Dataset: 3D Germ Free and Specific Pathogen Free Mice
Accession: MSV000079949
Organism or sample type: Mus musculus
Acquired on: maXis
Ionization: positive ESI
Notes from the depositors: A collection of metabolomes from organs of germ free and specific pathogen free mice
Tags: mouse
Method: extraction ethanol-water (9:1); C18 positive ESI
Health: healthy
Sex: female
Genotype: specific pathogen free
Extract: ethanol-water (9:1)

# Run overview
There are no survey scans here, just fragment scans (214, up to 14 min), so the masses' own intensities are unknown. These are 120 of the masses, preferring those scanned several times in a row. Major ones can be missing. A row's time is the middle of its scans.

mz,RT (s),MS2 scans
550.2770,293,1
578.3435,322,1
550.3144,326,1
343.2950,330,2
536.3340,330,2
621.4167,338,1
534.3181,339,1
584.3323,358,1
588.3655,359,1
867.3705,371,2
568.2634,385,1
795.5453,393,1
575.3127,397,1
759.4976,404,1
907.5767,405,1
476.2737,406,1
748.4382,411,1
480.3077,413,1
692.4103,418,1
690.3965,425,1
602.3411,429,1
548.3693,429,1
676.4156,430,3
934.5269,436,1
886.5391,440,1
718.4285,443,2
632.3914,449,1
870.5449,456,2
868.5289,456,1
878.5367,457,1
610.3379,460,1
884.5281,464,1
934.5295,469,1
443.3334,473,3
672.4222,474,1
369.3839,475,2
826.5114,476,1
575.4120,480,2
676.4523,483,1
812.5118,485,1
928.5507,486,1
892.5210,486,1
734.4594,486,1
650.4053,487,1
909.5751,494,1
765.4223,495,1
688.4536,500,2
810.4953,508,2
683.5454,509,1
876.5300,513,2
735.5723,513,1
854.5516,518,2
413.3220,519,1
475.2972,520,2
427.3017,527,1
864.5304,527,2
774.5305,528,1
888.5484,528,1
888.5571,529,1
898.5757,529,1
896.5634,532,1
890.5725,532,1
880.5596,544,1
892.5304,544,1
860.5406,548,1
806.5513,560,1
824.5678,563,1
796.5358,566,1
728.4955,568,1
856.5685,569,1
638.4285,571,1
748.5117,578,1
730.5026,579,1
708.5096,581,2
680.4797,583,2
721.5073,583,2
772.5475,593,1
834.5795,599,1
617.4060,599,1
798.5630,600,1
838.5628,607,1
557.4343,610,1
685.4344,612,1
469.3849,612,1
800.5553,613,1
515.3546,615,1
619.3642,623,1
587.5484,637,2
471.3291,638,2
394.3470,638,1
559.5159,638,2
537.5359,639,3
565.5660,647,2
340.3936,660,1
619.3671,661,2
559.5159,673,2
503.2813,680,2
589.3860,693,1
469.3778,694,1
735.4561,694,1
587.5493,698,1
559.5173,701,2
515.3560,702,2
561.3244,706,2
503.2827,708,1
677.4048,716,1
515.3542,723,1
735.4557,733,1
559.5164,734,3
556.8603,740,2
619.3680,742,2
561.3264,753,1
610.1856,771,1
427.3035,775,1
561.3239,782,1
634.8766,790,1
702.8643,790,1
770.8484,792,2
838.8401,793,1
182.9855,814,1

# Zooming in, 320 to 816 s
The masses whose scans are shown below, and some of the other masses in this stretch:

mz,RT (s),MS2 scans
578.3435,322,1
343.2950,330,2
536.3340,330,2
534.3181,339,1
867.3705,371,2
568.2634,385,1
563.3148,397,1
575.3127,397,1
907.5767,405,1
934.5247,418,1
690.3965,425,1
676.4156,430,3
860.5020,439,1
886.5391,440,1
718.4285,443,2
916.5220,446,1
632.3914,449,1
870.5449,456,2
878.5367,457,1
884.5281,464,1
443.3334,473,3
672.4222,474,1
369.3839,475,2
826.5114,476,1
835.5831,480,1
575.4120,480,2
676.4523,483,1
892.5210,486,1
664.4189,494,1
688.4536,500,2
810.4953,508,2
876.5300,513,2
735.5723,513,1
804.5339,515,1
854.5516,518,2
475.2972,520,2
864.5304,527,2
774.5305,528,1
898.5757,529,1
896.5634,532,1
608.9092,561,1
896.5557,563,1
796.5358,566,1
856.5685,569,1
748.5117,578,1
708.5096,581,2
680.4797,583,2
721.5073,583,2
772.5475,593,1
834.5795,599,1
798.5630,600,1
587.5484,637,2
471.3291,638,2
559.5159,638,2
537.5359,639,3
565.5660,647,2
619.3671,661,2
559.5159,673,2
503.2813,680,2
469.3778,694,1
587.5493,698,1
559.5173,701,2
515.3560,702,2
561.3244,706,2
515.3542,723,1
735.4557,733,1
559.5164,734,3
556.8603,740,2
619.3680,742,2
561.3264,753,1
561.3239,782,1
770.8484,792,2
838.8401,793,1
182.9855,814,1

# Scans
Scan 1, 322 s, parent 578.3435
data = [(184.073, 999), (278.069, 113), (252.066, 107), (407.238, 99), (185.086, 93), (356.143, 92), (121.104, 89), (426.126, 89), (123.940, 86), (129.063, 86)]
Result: Tentative composition C28H53NO9P+.
Annotated peaks:
- 278.069 = C14H15O4P+•
- 252.066 = C15H10NO3+

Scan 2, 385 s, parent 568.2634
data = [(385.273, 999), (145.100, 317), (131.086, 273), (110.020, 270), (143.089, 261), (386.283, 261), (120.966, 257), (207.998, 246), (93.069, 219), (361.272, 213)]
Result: Tentative composition C26H44NNaO9P+. Another ion of the same compound would help confirm this.
Annotated peaks:
- 386.283 = C21H41NO3P+
- 207.998 = C3H8NNaO6P+
- 131.086 = C10H11+

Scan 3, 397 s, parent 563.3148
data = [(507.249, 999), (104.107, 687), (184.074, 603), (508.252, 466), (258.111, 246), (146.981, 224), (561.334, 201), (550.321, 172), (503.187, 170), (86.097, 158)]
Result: Low-mass fragments fit 104.107 C5H14NO+, 86.097 C5H12N+. Possible markers: 104.107 (choline).

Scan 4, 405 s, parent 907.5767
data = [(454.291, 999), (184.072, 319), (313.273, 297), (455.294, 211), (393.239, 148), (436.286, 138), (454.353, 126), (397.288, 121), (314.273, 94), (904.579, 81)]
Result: Tentative composition C42H89N2O14P2+.
Annotated peaks:
- 454.353 = C26H48NO5+
- 313.273 = C19H37O3+

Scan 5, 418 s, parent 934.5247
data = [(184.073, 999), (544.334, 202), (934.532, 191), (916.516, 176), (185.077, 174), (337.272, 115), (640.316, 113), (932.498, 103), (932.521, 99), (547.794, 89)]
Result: Neutral losses: H2O to 916.516.

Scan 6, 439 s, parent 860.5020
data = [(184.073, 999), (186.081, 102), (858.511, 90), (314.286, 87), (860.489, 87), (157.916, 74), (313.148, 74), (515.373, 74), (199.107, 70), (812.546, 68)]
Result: No confident match or formula.

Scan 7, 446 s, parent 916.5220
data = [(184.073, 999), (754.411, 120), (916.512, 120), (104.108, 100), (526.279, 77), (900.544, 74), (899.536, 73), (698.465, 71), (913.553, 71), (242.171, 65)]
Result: Low-mass fragments fit 104.108 C5H14NO+.

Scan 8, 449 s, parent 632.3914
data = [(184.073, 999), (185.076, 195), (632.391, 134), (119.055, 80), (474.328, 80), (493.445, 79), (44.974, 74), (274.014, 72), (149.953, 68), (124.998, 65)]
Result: Tentative composition C32H59NO9P+. Class: Glycerophospholipids.

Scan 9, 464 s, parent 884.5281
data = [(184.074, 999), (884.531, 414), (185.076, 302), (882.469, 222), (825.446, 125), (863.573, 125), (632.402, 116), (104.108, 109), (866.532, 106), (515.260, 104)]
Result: Tentative composition C46H79NO13P+. A better scan would help confirm this.

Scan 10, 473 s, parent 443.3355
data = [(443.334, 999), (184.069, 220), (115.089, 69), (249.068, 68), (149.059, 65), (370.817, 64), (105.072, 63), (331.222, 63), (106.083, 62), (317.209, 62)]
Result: Not annotated.

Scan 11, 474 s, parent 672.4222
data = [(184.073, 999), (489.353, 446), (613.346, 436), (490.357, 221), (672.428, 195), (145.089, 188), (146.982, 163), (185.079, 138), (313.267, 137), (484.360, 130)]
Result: Tentative composition C33H64NNaO9P+.
Annotated peaks:
- 672.428 = C33H64NNaO9P+ precursor
- 613.346 = C30H55NaO9P+ loss of C3H9N
- 489.353 = C28H50NaO5+
- 484.360 = C25H51NNaO6+
- 146.982 = C2H5NaO4P+
- 145.089 = C10H11N+•

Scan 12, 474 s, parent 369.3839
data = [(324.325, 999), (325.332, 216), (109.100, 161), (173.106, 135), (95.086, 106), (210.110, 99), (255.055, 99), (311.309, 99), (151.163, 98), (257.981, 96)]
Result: Tentative composition C23H49N2O+.
Possible structures for C23H48N2O [M+H]+ (probability):
- Stearamidopropyl dimethylamine, CCCCCCCCCCCCCCCCCC(=O)NCCCN(C)C (46%)
- N-[3-(dimethylamino)propyl]-16-methylheptadecanamide, CC(C)CCCCCCCCCCCCCCC(=O)NCCCN(C)C (19%)
- not listed (35%)
Annotated peaks:
- 324.325 = C21H42NO+ loss of C2H7N
- 95.086 = C7H11+

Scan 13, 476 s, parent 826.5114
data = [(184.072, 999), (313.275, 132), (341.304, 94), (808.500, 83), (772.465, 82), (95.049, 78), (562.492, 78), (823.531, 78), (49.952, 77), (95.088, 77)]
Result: Low-mass fragments fit 95.049 C6H7O+.

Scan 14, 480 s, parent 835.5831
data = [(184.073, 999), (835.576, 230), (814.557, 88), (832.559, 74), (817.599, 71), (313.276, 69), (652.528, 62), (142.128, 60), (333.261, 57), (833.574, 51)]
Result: Tentative composition C43H84N2O11P+. A better scan would help confirm this.

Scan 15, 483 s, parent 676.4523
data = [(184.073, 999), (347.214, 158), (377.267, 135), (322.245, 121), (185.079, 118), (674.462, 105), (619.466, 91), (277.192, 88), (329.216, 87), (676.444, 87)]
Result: Tentative composition C35H67NO9P+.
Annotated peaks:
- 377.267 = C23H37O4+
- 277.192 = C14H30O3P+

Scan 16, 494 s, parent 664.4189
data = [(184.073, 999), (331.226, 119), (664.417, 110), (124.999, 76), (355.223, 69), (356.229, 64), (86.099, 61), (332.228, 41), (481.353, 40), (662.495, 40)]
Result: Tentative formulas, best first: C33H63NO10P+ 0.25.

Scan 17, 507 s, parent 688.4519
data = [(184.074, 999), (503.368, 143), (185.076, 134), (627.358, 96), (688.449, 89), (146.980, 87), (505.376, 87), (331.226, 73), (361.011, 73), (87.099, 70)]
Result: Likely the lipid PS O-30:3 (C36H66NO9P, [M+H]+).
Annotated peaks:
- 688.449 = C36H67NO9P+ precursor
- 331.226 = C21H31O3+

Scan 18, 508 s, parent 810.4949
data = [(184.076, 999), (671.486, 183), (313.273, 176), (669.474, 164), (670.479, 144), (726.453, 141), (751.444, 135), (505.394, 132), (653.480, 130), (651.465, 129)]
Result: Neutral losses: C2H8NO4P to 669.474.

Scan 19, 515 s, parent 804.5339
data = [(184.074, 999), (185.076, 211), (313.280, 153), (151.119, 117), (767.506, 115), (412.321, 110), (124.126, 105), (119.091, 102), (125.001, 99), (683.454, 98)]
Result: Unassigned.

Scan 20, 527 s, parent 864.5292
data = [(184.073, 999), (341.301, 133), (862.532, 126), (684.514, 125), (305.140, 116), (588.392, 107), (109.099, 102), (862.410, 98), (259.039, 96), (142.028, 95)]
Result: Unassigned.

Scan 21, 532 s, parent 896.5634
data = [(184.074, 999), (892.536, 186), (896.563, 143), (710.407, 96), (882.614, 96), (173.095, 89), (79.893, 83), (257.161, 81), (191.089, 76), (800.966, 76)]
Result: C48H83NO12P+; most likely C48H82NO12P as [M+H]+. No structure assigned.
Annotated peaks:
- 896.563 = C48H83NO12P+ precursor
- 173.095 = C12H13O+

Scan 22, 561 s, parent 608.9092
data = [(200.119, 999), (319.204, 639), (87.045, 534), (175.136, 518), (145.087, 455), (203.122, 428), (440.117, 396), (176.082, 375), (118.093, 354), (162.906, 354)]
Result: Low-mass fragments fit 145.087 C7H13O3+, 87.045 C4H7O2+.

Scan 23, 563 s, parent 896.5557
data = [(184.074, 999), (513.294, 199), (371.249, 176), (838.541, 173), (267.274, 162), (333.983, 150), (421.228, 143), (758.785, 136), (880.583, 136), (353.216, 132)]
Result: Tentative composition C46H84NNaO12P+. Another ion of the same compound would help confirm this.
Annotated peaks:
- 513.294 = C25H47NaO7P+
- 353.216 = C16H33O8+

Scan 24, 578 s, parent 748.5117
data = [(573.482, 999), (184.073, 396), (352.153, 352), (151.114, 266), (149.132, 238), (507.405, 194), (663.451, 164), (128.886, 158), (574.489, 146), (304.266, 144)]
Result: Tentatively the lipid PS 33:1 (C39H74NO10P, [M+H]+).
Annotated peaks:
- 507.405 = C31H55O5+
- 149.132 = C11H17+

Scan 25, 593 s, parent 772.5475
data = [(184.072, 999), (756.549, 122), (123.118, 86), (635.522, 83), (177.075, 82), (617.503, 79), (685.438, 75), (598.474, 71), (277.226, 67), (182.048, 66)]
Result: Likely the lipid PC 34:3;O (C42H78NO9P, [M+H]+).
Annotated peaks:
- 635.522 = C39H71O6+
- 617.503 = C39H70O3P+
- 177.075 = C7H13O5+
- 123.118 = C9H15+

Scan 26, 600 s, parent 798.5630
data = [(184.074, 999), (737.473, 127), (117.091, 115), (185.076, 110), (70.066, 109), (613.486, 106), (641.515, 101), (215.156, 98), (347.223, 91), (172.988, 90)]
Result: C44H81NO9P+; most likely C44H80NO9P as [M+H]+. No structure assigned.
Annotated peaks:
- 347.223 = C21H31O4+
- 117.091 = C6H13O2+

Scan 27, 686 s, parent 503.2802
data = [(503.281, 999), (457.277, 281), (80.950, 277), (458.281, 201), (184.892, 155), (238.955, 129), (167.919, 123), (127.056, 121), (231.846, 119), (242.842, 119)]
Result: Neutral losses: CH2O2 to 457.277.

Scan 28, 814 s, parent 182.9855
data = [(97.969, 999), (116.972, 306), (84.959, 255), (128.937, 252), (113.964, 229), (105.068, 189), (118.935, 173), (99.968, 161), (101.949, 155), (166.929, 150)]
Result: Reads as inorganic or metal-containing ion.

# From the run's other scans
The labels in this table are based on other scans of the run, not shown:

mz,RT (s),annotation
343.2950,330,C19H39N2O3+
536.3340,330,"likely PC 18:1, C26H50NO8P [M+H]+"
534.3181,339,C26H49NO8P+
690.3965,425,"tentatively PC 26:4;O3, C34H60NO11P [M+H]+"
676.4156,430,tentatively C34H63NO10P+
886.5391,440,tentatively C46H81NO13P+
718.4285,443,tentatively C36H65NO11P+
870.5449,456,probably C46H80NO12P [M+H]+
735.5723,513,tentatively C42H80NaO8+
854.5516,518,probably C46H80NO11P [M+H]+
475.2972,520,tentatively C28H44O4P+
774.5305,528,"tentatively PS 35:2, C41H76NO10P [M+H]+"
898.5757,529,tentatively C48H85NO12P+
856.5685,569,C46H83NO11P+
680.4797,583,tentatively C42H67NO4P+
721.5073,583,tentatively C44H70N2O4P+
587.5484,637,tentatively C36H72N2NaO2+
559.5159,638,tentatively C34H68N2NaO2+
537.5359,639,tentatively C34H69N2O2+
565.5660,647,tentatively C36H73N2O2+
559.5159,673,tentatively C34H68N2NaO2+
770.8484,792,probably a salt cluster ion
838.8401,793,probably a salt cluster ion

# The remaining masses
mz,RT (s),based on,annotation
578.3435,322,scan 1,tentatively C28H53NO9P+
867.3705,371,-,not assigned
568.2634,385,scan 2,tentatively C26H44NNaO9P+
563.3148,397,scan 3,not assigned
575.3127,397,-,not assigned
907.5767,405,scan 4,tentatively C42H89N2O14P2+
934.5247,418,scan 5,not assigned
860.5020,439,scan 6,not assigned
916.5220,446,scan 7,not assigned
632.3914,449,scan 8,tentatively C32H59NO9P+
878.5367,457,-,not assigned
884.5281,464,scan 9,tentatively C46H79NO13P+
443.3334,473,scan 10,not assigned
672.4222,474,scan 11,tentatively C33H64NNaO9P+
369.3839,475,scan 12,tentatively C23H49N2O+
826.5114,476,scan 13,not assigned
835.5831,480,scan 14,tentatively C43H84N2O11P+
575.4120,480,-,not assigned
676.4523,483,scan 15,tentatively C35H67NO9P+
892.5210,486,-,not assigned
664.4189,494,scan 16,not assigned
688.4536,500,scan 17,"likely PS O-30:3, C36H66NO9P [M+H]+"
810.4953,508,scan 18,not assigned
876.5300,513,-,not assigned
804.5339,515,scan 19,not assigned
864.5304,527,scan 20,not assigned
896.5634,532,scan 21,probably C48H82NO12P [M+H]+
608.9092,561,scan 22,not assigned
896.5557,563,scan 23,tentatively C46H84NNaO12P+
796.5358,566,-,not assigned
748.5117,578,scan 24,"tentatively PS 33:1, C39H74NO10P [M+H]+"
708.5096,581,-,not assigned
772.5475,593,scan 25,"likely PC 34:3;O, C42H78NO9P [M+H]+"
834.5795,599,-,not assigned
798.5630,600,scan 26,probably C44H80NO9P [M+H]+
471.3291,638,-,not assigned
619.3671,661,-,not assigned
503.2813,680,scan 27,not assigned
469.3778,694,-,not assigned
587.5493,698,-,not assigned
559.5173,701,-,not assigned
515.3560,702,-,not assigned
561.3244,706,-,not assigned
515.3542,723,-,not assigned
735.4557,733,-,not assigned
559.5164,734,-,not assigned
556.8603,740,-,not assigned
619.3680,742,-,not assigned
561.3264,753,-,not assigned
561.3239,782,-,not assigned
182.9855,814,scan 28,probably an inorganic or metal-containing ion